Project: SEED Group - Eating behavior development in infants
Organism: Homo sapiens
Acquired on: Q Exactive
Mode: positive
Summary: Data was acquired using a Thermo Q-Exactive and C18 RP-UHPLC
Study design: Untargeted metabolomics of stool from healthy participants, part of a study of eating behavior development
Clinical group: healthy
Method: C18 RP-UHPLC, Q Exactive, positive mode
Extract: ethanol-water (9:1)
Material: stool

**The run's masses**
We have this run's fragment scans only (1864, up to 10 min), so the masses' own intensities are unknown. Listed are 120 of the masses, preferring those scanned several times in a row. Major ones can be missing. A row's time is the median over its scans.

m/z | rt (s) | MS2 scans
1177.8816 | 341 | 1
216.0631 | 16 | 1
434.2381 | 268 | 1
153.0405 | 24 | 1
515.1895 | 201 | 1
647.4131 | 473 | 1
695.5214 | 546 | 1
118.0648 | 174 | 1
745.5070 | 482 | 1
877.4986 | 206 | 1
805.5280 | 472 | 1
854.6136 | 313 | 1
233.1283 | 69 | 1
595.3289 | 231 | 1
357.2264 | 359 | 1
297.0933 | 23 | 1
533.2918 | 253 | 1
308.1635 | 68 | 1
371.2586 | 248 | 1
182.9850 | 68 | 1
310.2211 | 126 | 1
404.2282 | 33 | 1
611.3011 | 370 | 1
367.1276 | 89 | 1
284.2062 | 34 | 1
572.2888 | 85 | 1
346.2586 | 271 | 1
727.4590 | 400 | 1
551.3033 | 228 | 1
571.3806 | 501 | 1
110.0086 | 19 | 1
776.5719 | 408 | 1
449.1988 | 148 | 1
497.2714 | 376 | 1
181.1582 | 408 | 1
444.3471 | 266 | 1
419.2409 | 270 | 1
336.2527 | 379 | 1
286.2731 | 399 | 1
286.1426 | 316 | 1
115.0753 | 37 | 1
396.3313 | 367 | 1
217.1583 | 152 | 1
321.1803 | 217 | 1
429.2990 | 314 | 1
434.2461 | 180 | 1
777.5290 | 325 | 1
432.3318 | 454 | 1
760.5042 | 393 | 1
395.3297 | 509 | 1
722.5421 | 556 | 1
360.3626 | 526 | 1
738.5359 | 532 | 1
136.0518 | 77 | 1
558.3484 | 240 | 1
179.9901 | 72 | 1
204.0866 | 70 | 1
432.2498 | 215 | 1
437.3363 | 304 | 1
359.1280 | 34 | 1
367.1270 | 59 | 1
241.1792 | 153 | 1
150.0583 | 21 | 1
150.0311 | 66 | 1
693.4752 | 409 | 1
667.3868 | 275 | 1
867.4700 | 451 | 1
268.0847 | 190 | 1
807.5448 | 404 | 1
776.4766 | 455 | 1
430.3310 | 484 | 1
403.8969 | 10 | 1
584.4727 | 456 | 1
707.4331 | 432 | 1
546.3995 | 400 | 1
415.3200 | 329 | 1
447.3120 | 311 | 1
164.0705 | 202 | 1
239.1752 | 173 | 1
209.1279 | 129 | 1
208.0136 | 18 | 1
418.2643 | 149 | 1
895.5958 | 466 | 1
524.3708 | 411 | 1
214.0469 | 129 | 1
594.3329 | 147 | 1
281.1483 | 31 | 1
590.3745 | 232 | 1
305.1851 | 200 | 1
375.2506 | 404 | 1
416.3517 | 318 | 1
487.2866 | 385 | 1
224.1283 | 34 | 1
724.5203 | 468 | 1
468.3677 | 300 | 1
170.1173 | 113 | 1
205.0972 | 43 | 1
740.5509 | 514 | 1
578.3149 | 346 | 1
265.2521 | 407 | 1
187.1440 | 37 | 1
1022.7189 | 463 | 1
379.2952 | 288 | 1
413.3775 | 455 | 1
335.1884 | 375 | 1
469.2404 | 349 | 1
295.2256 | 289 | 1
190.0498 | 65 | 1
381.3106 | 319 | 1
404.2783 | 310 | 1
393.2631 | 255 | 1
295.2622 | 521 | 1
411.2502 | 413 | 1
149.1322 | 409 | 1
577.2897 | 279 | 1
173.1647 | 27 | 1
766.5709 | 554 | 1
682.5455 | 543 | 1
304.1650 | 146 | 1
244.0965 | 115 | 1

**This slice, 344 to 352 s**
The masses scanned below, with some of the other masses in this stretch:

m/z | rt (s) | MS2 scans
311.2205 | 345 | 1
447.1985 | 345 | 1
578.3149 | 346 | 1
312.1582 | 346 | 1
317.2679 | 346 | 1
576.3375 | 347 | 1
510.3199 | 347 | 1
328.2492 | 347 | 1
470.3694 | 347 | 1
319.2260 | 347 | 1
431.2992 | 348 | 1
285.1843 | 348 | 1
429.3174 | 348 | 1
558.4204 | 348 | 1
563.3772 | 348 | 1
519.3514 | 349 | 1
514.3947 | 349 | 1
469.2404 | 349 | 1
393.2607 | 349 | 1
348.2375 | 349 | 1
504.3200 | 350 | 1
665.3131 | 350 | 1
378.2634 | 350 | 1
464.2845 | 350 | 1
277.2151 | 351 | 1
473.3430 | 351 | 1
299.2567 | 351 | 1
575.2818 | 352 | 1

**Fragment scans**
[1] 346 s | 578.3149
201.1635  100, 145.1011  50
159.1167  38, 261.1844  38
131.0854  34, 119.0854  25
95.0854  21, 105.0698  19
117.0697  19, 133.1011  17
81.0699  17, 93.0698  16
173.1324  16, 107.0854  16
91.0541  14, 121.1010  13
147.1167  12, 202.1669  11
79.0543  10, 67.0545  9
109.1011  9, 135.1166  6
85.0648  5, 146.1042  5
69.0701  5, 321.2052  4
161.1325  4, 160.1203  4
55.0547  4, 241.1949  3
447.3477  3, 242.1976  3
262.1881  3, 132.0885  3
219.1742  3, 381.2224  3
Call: Likely formula C27H44O12 ([M+NH4]+, ion C27H48NO12+). (p = 0.90).
Fragment ions:
m/z 321.2052 C19H29O4+
m/z 261.1844 C17H25O2+
m/z 201.1635 C15H21+
m/z 173.1324 C13H17+
m/z 159.1167 C12H15+
m/z 147.1167 C11H15+
m/z 145.1011 C11H13+
m/z 135.1166 C10H15+
m/z 133.1011 C10H13+
m/z 131.0854 C10H11+
m/z 121.1010 C9H13+
m/z 119.0854 C9H11+
m/z 117.0697 C9H9+
m/z 109.1011 C8H13+
m/z 107.0854 C8H11+
m/z 105.0698 C8H9+
m/z 95.0854 C7H11+
m/z 93.0698 C7H9+
m/z 91.0541 C7H7+
m/z 85.0648 C5H9O+
m/z 81.0699 C6H9+
m/z 79.0543 C6H7+
m/z 69.0701 C5H9+
m/z 67.0545 C5H7+

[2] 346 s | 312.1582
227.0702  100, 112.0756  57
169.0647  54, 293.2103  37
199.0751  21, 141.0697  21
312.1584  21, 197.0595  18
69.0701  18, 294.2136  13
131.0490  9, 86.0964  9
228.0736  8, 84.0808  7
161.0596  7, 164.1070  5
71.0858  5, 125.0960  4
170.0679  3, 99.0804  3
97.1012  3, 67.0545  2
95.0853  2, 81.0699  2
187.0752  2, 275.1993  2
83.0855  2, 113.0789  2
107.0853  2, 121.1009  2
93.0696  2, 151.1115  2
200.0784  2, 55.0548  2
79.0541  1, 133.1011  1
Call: [M+H]+ of C19H21NO3, probably Piperettine, O=C(C=CC=CC=Cc1ccc2c(c1)OCO2)N1CCCCC1. (p = 0.71). Likely class: Benzodioxoles.
Chance of each structure for C19H21NO3 [M+H]+:
71% Piperettine, O=C(C=CC=CC=Cc1ccc2c(c1)OCO2)N1CCCCC1
29% something else
Fragment ions:
m/z 312.1584 C19H22NO3+ precursor
m/z 227.0702 C14H11O3+ (piece *C(=O)C=CC=CC=Cc1ccc2c(c1)OCO2)
m/z 199.0751 C13H11O2+ (piece *C=CC=CC=Cc1ccc2c(c1)OCO2)
m/z 197.0595 C13H9O2+
m/z 169.0647 C12H9O+
m/z 164.1070 C10H14NO+ (piece *C=CC=CC(=O)N1CCCCC1)
m/z 161.0596 C10H9O2+
m/z 141.0697 C11H9+
m/z 131.0490 C9H7O+
m/z 112.0756 C6H10NO+ (piece *C(=O)N1CCCCC1)
m/z 86.0964 C5H12N+ (piece *N1CCCCC1)
m/z 84.0808 C5H10N+ tetrahydropyridinium (piperidine type)
m/z 71.0858 C5H11+
m/z 69.0701 C5H9+

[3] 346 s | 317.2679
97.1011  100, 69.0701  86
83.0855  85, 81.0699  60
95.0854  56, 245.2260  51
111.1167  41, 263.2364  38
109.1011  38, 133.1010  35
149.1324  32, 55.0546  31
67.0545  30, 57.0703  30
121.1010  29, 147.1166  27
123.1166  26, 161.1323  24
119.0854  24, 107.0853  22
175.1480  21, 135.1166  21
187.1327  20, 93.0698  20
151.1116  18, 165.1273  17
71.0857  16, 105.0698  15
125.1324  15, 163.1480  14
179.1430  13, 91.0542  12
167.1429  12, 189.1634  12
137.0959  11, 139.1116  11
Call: Likely 9,10-Dihydroxystearic acid, CCCCCCCCC(O)C(O)CCCCCCCC(=O)O or a close isomer (C18H36O4, [M+H]+). (p = 0.84). Likely class: Fatty Acyls.
Fragment ions:
m/z 263.2364 C18H31O+ loss of 3 H2O
m/z 245.2260 C18H29+
m/z 187.1327 C10H19O3+
m/z 167.1429 C11H19O+
m/z 165.1273 C11H17O+
m/z 163.1480 C12H19+
m/z 161.1323 C12H17+
m/z 151.1116 C10H15O+
m/z 149.1324 C11H17+
m/z 147.1166 C11H15+
m/z 139.1116 C9H15O+
m/z 137.0959 C9H13O+
m/z 135.1166 C10H15+
m/z 133.1010 C10H13+
m/z 125.1324 C9H17+
m/z 123.1166 C9H15+
m/z 121.1010 C9H13+
m/z 119.0854 C9H11+
m/z 111.1167 C8H15+
m/z 109.1011 C8H13+
m/z 107.0853 C8H11+
m/z 105.0698 C8H9+
m/z 97.1011 C7H13+
m/z 95.0854 C7H11+
m/z 93.0698 C7H9+
m/z 91.0542 C7H7+
m/z 83.0855 C6H11+
m/z 81.0699 C6H9+
m/z 71.0857 C5H11+
m/z 69.0701 C5H9+
m/z 67.0545 C5H7+
m/z 57.0703 C4H9+
m/z 55.0546 C4H7+

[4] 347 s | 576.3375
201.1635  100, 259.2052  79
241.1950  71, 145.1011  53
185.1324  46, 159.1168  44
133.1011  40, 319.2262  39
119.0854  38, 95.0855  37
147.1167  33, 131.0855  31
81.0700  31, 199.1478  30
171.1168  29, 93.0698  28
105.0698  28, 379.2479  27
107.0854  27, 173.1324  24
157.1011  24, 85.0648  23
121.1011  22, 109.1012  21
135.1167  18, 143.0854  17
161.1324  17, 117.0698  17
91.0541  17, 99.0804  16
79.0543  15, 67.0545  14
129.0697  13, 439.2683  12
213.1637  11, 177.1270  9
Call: Likely formula C28H46O11 ([M+NH4]+, ion C28H50NO11+). (p = 0.81).
Fragment ions:
m/z 439.2683 C24H39O7+
m/z 379.2479 C22H35O5+
m/z 319.2262 C20H31O3+
m/z 259.2052 C18H27O+
m/z 241.1950 C18H25+
m/z 213.1637 C16H21+
m/z 201.1635 C15H21+
m/z 199.1478 C15H19+
m/z 185.1324 C14H17+
m/z 177.1270 C12H17O+
m/z 173.1324 C13H17+
m/z 171.1168 C13H15+
m/z 161.1324 C12H17+
m/z 159.1168 C12H15+
m/z 157.1011 C12H13+
m/z 147.1167 C11H15+
m/z 145.1011 C11H13+
m/z 143.0854 C11H11+
m/z 135.1167 C10H15+
m/z 133.1011 C10H13+
m/z 131.0855 C10H11+
m/z 129.0697 C10H9+
m/z 121.1011 C9H13+
m/z 119.0854 C9H11+
m/z 117.0698 C9H9+
m/z 109.1012 C8H13+
m/z 107.0854 C8H11+
m/z 105.0698 C8H9+
m/z 99.0804 C6H11O+
m/z 95.0855 C7H11+
m/z 93.0698 C7H9+
m/z 91.0541 C7H7+
m/z 85.0648 C5H9O+
m/z 81.0700 C6H9+
m/z 79.0543 C6H7+
m/z 67.0545 C5H7+

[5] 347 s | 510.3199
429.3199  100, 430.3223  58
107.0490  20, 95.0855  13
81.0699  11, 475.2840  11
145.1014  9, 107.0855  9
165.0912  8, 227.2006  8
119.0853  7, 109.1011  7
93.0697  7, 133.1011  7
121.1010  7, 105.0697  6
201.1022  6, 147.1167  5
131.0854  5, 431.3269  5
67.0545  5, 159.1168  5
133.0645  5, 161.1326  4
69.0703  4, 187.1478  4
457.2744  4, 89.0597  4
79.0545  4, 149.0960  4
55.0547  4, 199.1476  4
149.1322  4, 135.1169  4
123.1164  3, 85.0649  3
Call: Best ion formula, uncertain: C31H44NO5+. Another ion of the same compound would help confirm this.

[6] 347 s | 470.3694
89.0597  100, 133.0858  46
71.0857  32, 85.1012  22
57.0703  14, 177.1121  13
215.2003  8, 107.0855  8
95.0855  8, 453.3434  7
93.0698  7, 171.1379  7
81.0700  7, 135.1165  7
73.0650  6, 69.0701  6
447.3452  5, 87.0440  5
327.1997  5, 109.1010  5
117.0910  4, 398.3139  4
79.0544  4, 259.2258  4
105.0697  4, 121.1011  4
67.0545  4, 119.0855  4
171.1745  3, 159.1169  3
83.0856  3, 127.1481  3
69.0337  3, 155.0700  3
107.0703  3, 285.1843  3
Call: Tentatively CCCCCCCCCOCCOCCOCCOCCOCCOCCOCCO or a related isomer (C23H48O8, [M+NH4]+). (p = 0.52). Likely class: Organooxygen compounds.
Chance of each structure for C23H48O8 [M+NH4]+:
39% CCCCCCCCCOCCOCCOCCOCCOCCOCCOCCO
61% something else
Fragment ions:
m/z 453.3434 C23H49O8+ loss of NH3
m/z 327.1997 C14H31O8+
m/z 215.2003 C13H27O2+
m/z 177.1121 C8H17O4+
m/z 171.1379 C10H19O2+
m/z 135.1165 C10H15+
m/z 133.0858 C6H13O3+
m/z 117.0910 C6H13O2+
m/z 109.1010 C8H13+
m/z 107.0855 C8H11+
m/z 95.0855 C7H11+
m/z 93.0698 C7H9+
m/z 89.0597 C4H9O2+
m/z 87.0440 C4H7O2+
m/z 85.1012 C6H13+
m/z 81.0700 C6H9+
m/z 73.0650 C4H9O+
m/z 71.0857 C5H11+
m/z 69.0701 C5H9+
m/z 57.0703 C4H9+

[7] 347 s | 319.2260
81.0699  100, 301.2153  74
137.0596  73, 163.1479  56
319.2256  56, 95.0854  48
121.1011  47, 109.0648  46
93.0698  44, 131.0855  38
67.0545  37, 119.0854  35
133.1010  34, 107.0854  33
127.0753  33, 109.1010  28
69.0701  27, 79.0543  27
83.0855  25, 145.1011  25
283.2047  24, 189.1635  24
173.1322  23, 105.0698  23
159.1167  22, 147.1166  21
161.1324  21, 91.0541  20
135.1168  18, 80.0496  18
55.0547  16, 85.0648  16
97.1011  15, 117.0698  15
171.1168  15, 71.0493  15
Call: Ion formula C20H31O3+; adduct and structure open. (p = 0.99).
Fragment ions:
m/z 319.2256 C20H31O3+ precursor
m/z 301.2153 C20H29O2+ loss of H2O
m/z 283.2047 C20H27O+ loss of 2 H2O
m/z 189.1635 C14H21+
m/z 173.1322 C13H17+
m/z 171.1168 C13H15+
m/z 163.1479 C12H19+
m/z 161.1324 C12H17+
m/z 159.1167 C12H15+
m/z 147.1166 C11H15+
m/z 145.1011 C11H13+
m/z 137.0596 C8H9O2+
m/z 135.1168 C10H15+
m/z 133.1010 C10H13+
m/z 131.0855 C10H11+
m/z 127.0753 C7H11O2+
m/z 121.1011 C9H13+
m/z 119.0854 C9H11+
m/z 117.0698 C9H9+
m/z 109.1010 C8H13+
m/z 109.0648 C7H9O+
m/z 107.0854 C8H11+
m/z 105.0698 C8H9+
m/z 97.1011 C7H13+
m/z 95.0854 C7H11+
m/z 93.0698 C7H9+
m/z 91.0541 C7H7+
m/z 85.0648 C5H9O+
m/z 83.0855 C6H11+
m/z 81.0699 C6H9+
m/z 79.0543 C6H7+
m/z 71.0493 C4H7O+
m/z 69.0701 C5H9+
m/z 67.0545 C5H7+
m/z 55.0547 C4H7+

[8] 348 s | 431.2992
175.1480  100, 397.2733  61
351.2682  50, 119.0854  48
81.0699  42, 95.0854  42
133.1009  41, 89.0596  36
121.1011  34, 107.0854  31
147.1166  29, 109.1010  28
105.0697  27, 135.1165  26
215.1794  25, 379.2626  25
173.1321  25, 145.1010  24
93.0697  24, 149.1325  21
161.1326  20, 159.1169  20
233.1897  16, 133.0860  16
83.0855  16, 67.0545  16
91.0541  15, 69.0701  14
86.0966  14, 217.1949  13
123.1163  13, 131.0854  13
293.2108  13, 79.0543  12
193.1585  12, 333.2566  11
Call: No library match. No confident formula. Low-mass fragments fit 173.1321 C13H17+, 161.1326 C12H17+, 159.1169 C12H15+, 149.1325 C11H17+, 147.1166 C11H15+, 145.1010 C11H13+, 135.1165 C10H15+, 133.1009 C10H13+, 133.0860 C6H13O3+, 131.0854 C10H11+, 123.1163 C9H15+, 121.1011 C9H13+, 119.0854 C9H11+, 109.1010 C8H13+, 107.0854 C8H11+, 105.0697 C8H9+, 95.0854 C7H11+, 93.0697 C7H9+, 91.0541 C7H7+, 89.0596 C4H9O2+, 86.0966 C5H12N+, 83.0855 C6H11+, 81.0699 C6H9+, 79.0543 C6H7+, 69.0701 C5H9+, 67.0545 C5H7+.

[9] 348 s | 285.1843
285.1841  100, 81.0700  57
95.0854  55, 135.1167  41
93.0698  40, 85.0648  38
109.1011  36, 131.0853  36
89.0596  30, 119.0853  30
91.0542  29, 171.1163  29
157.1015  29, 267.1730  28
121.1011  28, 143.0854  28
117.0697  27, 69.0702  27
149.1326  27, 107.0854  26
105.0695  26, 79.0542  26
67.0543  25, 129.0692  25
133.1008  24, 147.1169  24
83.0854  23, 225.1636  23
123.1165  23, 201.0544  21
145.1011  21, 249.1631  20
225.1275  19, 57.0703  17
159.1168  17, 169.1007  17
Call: Ion formula C19H25O2+; adduct and structure open. (p = 0.99).
Fragment ions:
m/z 285.1841 C19H25O2+ precursor
m/z 267.1730 C19H23O+ loss of H2O
m/z 249.1631 C19H21+ loss of 2 H2O
m/z 225.1636 C17H21+ loss of C2H4O2
m/z 225.1275 C16H17O+ loss of C3H8O
m/z 171.1163 C13H15+
m/z 169.1007 C13H13+
m/z 159.1168 C12H15+
m/z 157.1015 C12H13+
m/z 149.1326 C11H17+
m/z 147.1169 C11H15+
m/z 145.1011 C11H13+
m/z 143.0854 C11H11+
m/z 135.1167 C10H15+
m/z 133.1008 C10H13+
m/z 131.0853 C10H11+
m/z 129.0692 C10H9+
m/z 123.1165 C9H15+
m/z 121.1011 C9H13+
m/z 119.0853 C9H11+
m/z 117.0697 C9H9+
m/z 109.1011 C8H13+
m/z 107.0854 C8H11+
m/z 105.0695 C8H9+
m/z 95.0854 C7H11+
m/z 93.0698 C7H9+
m/z 91.0542 C7H7+
m/z 85.0648 C5H9O+
m/z 83.0854 C6H11+
m/z 81.0700 C6H9+
m/z 79.0542 C6H7+
m/z 69.0702 C5H9+
m/z 67.0543 C5H7+
m/z 57.0703 C4H9+

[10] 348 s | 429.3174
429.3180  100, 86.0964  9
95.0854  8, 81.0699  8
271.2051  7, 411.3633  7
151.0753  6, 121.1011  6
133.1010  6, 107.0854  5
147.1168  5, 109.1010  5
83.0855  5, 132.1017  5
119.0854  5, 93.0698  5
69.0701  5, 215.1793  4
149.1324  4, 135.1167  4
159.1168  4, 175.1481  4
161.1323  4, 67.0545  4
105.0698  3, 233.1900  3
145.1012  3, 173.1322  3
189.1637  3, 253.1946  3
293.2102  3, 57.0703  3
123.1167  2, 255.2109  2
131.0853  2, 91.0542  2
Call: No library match. No confident formula. Low-mass fragments fit 173.1322 C13H17+, 161.1323 C12H17+, 159.1168 C12H15+, 149.1324 C11H17+, 147.1168 C11H15+, 145.1012 C11H13+, 135.1167 C10H15+, 133.1010 C10H13+, 131.0853 C10H11+, 123.1167 C9H15+, 121.1011 C9H13+, 119.0854 C9H11+, 109.1010 C8H13+, 107.0854 C8H11+, 105.0698 C8H9+, 95.0854 C7H11+, 93.0698 C7H9+, 91.0542 C7H7+, 86.0964 C5H12N+, 83.0855 C6H11+, 81.0699 C6H9+, 69.0701 C5H9+, 67.0545 C5H7+, 57.0703 C4H9+.

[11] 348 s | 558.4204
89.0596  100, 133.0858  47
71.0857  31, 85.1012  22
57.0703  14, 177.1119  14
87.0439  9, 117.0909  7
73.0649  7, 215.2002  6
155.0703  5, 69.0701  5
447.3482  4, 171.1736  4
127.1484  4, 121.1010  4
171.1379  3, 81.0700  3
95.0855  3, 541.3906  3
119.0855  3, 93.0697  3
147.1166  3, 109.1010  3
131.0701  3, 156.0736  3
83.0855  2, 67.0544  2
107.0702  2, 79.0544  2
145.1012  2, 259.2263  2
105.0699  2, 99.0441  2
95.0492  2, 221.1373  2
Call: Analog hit: Polidocanol | CCCCCCCCCCCCOCCOCCOCCOCCOCCOCCOCCOCCOCCO | [M+NH4]+ | delta -42.0470 | -C3H6. That gives C27H56O10 ([M+NH4]+). Suggests C3H6 fewer (shorter chain). Treat the relationship as a lead only.
Fragment ions:
m/z 259.2263 C15H31O3+
m/z 221.1373 C10H21O5+
m/z 215.2002 C13H27O2+
m/z 177.1119 C8H17O4+
m/z 171.1736 C11H23O+
m/z 133.0858 C6H13O3+
m/z 131.0701 C6H11O3+
m/z 127.1484 C9H19+
m/z 117.0909 C6H13O2+
m/z 107.0702 C4H11O3+
m/z 89.0596 C4H9O2+
m/z 87.0439 C4H7O2+
m/z 85.1012 C6H13+
m/z 83.0855 C6H11+
m/z 73.0649 C4H9O+
m/z 71.0857 C5H11+
m/z 69.0701 C5H9+
m/z 57.0703 C4H9+

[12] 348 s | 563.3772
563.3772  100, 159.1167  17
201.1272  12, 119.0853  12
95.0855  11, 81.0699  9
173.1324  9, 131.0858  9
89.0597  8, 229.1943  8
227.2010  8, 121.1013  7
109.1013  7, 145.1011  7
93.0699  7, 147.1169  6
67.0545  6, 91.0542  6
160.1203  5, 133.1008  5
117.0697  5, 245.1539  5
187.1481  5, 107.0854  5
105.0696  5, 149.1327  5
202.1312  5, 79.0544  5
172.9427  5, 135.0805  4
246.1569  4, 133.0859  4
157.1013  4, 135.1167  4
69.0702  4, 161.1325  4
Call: Comes out with scan 11, and the two masses fit one molecule, C27H56O10, as [M+NH4]+ there and [M+Na]+ here. Tentatively CCCCCCCCCOCCOCCOCCOCCOCCOCCOCCOCCOCCO or a related isomer (C27H56O10, [M+Na]+). (p = 0.51). Likely class: Organooxygen compounds. Another ion of the same compound would help confirm this.
Fragment ions:
m/z 563.3772 C27H56NaO10+ precursor
m/z 245.1539 C16H21O2+
m/z 229.1943 C17H25+
m/z 227.2010 C14H27O2+
m/z 201.1272 C14H17O+
m/z 187.1481 C14H19+
m/z 173.1324 C13H17+
m/z 161.1325 C12H17+
m/z 159.1167 C12H15+
m/z 157.1013 C12H13+
m/z 149.1327 C11H17+
m/z 147.1169 C11H15+
m/z 145.1011 C11H13+
m/z 135.1167 C10H15+
m/z 135.0805 C9H11O+
m/z 133.1008 C10H13+
m/z 133.0859 C6H13O3+
m/z 131.0858 C10H11+
m/z 121.1013 C9H13+
m/z 119.0853 C9H11+
m/z 117.0697 C9H9+
m/z 109.1013 C8H13+
m/z 107.0854 C8H11+
m/z 105.0696 C8H9+
m/z 95.0855 C7H11+
m/z 93.0699 C7H9+
m/z 91.0542 C7H7+
m/z 89.0597 C4H9O2+
m/z 81.0699 C6H9+
m/z 79.0544 C6H7+
m/z 69.0702 C5H9+
m/z 67.0545 C5H7+

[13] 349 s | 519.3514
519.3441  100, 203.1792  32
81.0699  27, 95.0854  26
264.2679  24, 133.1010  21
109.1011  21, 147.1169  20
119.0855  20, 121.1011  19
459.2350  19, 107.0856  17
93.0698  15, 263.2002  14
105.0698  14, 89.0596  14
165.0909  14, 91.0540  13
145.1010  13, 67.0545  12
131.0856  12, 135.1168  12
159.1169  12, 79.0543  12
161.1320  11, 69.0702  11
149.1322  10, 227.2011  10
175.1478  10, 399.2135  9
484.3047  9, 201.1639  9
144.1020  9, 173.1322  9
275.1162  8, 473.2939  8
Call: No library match. No confident formula. Low-mass fragments fit 173.1322 C13H17+, 161.1320 C12H17+, 159.1169 C12H15+, 149.1322 C11H17+, 147.1169 C11H15+, 145.1010 C11H13+, 144.1020 C7H14NO2+, 135.1168 C10H15+, 133.1010 C10H13+, 131.0856 C10H11+, 121.1011 C9H13+, 119.0855 C9H11+, 109.1011 C8H13+, 107.0856 C8H11+, 105.0698 C8H9+, 95.0854 C7H11+, 93.0698 C7H9+, 91.0540 C7H7+, 89.0596 C4H9O2+, 81.0699 C6H9+, 79.0543 C6H7+, 69.0702 C5H9+, 67.0545 C5H7+.

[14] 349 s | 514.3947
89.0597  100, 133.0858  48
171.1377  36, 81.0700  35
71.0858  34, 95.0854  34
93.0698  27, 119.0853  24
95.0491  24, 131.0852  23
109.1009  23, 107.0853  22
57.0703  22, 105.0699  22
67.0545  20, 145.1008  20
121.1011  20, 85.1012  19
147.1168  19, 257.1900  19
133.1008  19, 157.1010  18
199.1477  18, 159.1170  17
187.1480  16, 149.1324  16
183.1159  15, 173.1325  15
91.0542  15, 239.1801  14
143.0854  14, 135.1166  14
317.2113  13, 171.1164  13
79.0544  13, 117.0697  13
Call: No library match. No confident formula. Low-mass fragments fit 173.1325 C13H17+, 171.1164 C13H15+, 159.1170 C12H15+, 157.1010 C12H13+, 149.1324 C11H17+, 147.1168 C11H15+, 145.1008 C11H13+, 143.0854 C11H11+, 135.1166 C10H15+, 133.1008 C10H13+, 131.0852 C10H11+, 121.1011 C9H13+, 119.0853 C9H11+, 117.0697 C9H9+, 109.1009 C8H13+, 107.0853 C8H11+, 105.0699 C8H9+, 95.0854 C7H11+, 95.0491 C6H7O+, 93.0698 C7H9+, 91.0542 C7H7+, 89.0597 C4H9O2+, 85.1012 C6H13+, 81.0700 C6H9+, 79.0544 C6H7+, 71.0858 C5H11+, 67.0545 C5H7+, 57.0703 C4H9+.

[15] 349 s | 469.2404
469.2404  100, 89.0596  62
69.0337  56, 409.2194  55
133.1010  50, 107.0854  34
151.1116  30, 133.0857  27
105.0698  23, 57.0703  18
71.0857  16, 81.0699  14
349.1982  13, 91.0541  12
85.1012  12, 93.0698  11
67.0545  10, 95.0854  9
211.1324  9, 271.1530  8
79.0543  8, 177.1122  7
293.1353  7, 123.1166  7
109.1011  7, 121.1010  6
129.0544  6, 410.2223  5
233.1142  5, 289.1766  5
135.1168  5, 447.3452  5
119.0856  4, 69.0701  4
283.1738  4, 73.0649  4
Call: Likely formula C22H38O9 ([M+Na]+, ion C22H38NaO9+). (p = 0.94).
Fragment ions:
m/z 469.2404 C22H38NaO9+ precursor
m/z 409.2194 C20H34NaO7+ loss of C2H4O2
m/z 349.1982 C18H30NaO5+
m/z 293.1353 C14H22NaO5+
m/z 289.1766 C16H26NaO3+
m/z 283.1738 C12H27O7+
m/z 271.1530 C14H23O5+
m/z 233.1142 C12H18NaO3+
m/z 211.1324 C12H19O3+
m/z 177.1122 C8H17O4+
m/z 151.1116 C10H15O+
m/z 135.1168 C10H15+
m/z 133.1010 C10H13+
m/z 133.0857 C6H13O3+
m/z 129.0544 C6H9O3+
m/z 123.1166 C9H15+
m/z 121.1010 C9H13+
m/z 119.0856 C9H11+
m/z 109.1011 C8H13+
m/z 107.0854 C8H11+
m/z 105.0698 C8H9+
m/z 95.0854 C7H11+
m/z 93.0698 C7H9+
m/z 91.0541 C7H7+
m/z 89.0596 C4H9O2+
m/z 85.1012 C6H13+
m/z 81.0699 C6H9+
m/z 79.0543 C6H7+
m/z 73.0649 C4H9O+
m/z 71.0857 C5H11+
m/z 69.0701 C5H9+
m/z 69.0337 C4H5O+
m/z 67.0545 C5H7+
m/z 57.0703 C4H9+

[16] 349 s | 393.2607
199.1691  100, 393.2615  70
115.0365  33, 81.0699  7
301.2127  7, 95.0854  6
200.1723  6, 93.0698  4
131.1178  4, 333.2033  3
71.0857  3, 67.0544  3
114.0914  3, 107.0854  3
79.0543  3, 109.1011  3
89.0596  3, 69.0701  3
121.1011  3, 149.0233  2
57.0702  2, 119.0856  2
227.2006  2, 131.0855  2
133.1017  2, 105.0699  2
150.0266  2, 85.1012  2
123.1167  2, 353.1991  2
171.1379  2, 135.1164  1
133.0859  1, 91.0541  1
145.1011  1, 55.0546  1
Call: Best ion formula, uncertain: C21H38NaO5+. This spectrum alone may not be enough to confirm it. (p = 0.53).
Fragment ions:
m/z 393.2615 C21H38NaO5+ precursor
m/z 301.2127 C18H30NaO2+ loss of C3H8O3
m/z 199.1691 C12H23O2+
m/z 115.0365 C3H8NaO3+
m/z 95.0854 C7H11+
m/z 93.0698 C7H9+
m/z 81.0699 C6H9+

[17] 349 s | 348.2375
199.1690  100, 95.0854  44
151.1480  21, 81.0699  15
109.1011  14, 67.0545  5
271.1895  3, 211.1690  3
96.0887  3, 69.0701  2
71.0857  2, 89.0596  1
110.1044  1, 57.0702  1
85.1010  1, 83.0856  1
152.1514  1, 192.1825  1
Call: Ion formula C17H34NO6+; adduct and structure open. (p = 0.99).
Fragment ions:
m/z 199.1690 C12H23O2+
m/z 151.1480 C11H19+
m/z 109.1011 C8H13+
m/z 95.0854 C7H11+
m/z 81.0699 C6H9+
m/z 67.0545 C5H7+

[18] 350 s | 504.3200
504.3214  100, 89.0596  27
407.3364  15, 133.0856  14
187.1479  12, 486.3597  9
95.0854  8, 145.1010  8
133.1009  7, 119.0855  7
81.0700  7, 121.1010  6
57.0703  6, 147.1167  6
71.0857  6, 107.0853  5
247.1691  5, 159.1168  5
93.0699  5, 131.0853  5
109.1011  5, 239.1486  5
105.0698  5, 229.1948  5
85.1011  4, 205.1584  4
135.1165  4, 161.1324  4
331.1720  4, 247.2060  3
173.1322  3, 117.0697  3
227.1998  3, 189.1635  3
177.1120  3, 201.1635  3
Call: Tentatively C12-alkyl-5-ethoxy-sulfate, CCCCCCCCCCCCOCCOCCOCCOCCOCCOS(=O)(=O)O or a related isomer (C22H46O9S, [M+NH4]+). (p = 0.65). Likely class: Organic sulfuric acids and derivatives. This scan alone may not settle the call.
Fragment ions:
m/z 504.3214 C22H50NO9S+ precursor
m/z 407.3364 C22H47O6+ loss of H3NO3S
m/z 247.2060 C17H27O+
m/z 247.1691 C16H23O2+
m/z 239.1486 C10H23O6+
m/z 229.1948 C17H25+
m/z 227.1998 C14H27O2+
m/z 205.1584 C14H21O+
m/z 201.1635 C15H21+
m/z 189.1635 C14H21+
m/z 187.1479 C14H19+
m/z 177.1120 C8H17O4+
m/z 173.1322 C13H17+
m/z 161.1324 C12H17+
m/z 159.1168 C12H15+
m/z 147.1167 C11H15+
m/z 145.1010 C11H13+
m/z 135.1165 C10H15+
m/z 133.1009 C10H13+
m/z 133.0856 C6H13O3+
m/z 131.0853 C10H11+
m/z 121.1010 C9H13+
m/z 119.0855 C9H11+
m/z 117.0697 C9H9+
m/z 109.1011 C8H13+
m/z 107.0853 C8H11+
m/z 105.0698 C8H9+
m/z 95.0854 C7H11+
m/z 93.0699 C7H9+
m/z 89.0596 C4H9O2+
m/z 85.1011 C6H13+
m/z 81.0700 C6H9+
m/z 71.0857 C5H11+
m/z 57.0703 C4H9+

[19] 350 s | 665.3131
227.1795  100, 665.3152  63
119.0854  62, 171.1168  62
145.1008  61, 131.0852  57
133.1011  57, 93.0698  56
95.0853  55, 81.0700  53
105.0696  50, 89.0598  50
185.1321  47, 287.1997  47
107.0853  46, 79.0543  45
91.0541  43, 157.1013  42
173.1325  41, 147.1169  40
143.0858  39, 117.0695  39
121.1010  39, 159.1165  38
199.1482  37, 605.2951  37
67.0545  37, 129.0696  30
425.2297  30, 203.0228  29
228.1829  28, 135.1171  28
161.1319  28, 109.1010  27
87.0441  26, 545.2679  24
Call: Likely formula C32H50O13 ([M+Na]+, ion C32H50NaO13+). Another ion of the same compound would help confirm this. (p = 0.80).
Fragment ions:
m/z 665.3152 C32H50NaO13+ precursor
m/z 425.2297 C24H34NaO5+
m/z 287.1997 C19H27O2+
m/z 227.1795 C17H23+
m/z 199.1482 C15H19+
m/z 185.1321 C14H17+
m/z 173.1325 C13H17+
m/z 171.1168 C13H15+
m/z 161.1319 C12H17+
m/z 159.1165 C12H15+
m/z 157.1013 C12H13+
m/z 147.1169 C11H15+
m/z 145.1008 C11H13+
m/z 143.0858 C11H11+
m/z 135.1171 C10H15+
m/z 133.1011 C10H13+
m/z 131.0852 C10H11+
m/z 129.0696 C10H9+
m/z 121.1010 C9H13+
m/z 119.0854 C9H11+
m/z 117.0695 C9H9+
m/z 109.1010 C8H13+
m/z 107.0853 C8H11+
m/z 105.0696 C8H9+
m/z 95.0853 C7H11+
m/z 93.0698 C7H9+
m/z 91.0541 C7H7+
m/z 89.0598 C4H9O2+
m/z 87.0441 C4H7O2+
m/z 81.0700 C6H9+
m/z 79.0543 C6H7+
m/z 67.0545 C5H7+

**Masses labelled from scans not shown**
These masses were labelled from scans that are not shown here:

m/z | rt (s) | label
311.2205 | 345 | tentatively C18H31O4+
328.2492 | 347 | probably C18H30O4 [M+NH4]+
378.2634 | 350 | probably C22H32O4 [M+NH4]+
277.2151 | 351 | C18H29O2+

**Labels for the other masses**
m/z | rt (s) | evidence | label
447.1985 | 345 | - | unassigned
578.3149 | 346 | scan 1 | probably C27H44O12 [M+NH4]+
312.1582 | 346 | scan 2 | likely Piperettine, C19H21NO3 [M+H]+
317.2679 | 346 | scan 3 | likely 9,10-Dihydroxystearic acid or an isomer, C18H36O4 [M+H]+
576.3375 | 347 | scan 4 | probably C28H46O11 [M+NH4]+
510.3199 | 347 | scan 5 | tentatively C31H44NO5+
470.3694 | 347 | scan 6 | tentatively CCCCCCCCCOCCOCCOCCOCCOCCOCCOCCO or an isomer, C23H48O8 [M+NH4]+, usually a lab contaminant
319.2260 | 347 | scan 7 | C20H31O3+
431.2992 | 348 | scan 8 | unassigned
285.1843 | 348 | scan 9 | C19H25O2+
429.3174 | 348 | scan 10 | unassigned
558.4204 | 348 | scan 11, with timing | probably [M+NH4]+ of the molecule that gives 563.3772 (tentatively CCCCCCCCCOCCOCCOCCOCCOCCOCCOCCOCCOCCO or an isomer), usually a lab contaminant
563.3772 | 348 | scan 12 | tentatively CCCCCCCCCOCCOCCOCCOCCOCCOCCOCCOCCOCCO or an isomer, C27H56O10 [M+Na]+, usually a lab contaminant
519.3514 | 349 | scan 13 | unassigned
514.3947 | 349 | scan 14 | unassigned
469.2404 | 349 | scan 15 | probably C22H38O9 [M+Na]+
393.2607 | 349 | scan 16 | tentatively C21H38NaO5+
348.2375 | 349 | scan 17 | C17H34NO6+
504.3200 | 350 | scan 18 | tentatively C12-alkyl-5-ethoxy-sulfate or an isomer, C22H46O9S [M+NH4]+, usually a lab contaminant
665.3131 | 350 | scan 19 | probably C32H50O13 [M+Na]+
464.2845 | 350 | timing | probably [M+NH4]+ of the molecule that gives 469.2404 (C22H38O9)
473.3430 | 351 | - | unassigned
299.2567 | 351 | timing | probably [M+H-H2O]+ of the molecule that gives 317.2679 (likely 9,10-Dihydroxystearic acid or an isomer)
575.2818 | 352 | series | probably an ethoxylated polymer, in a series 44.026 Da apart in neutral mass

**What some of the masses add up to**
- At 346 s, 2 masses probably come from one molecule, likely 9,10-Dihydroxystearic acid or an isomer (C18H36O4): 317.2679 [M+H]+ and 299.2567 [M+H-H2O]+.
- At 348 s, 2 masses probably come from one molecule, tentatively CCCCCCCCCOCCOCCOCCOCCOCCOCCOCCOCCOCCO or an isomer (C27H56O10), usually a lab contaminant: 563.3772 [M+Na]+ and 558.4204 [M+NH4]+.
- At 349 s, 2 masses probably come from one molecule, C22H38O9: 469.2404 [M+Na]+ and 464.2845 [M+NH4]+.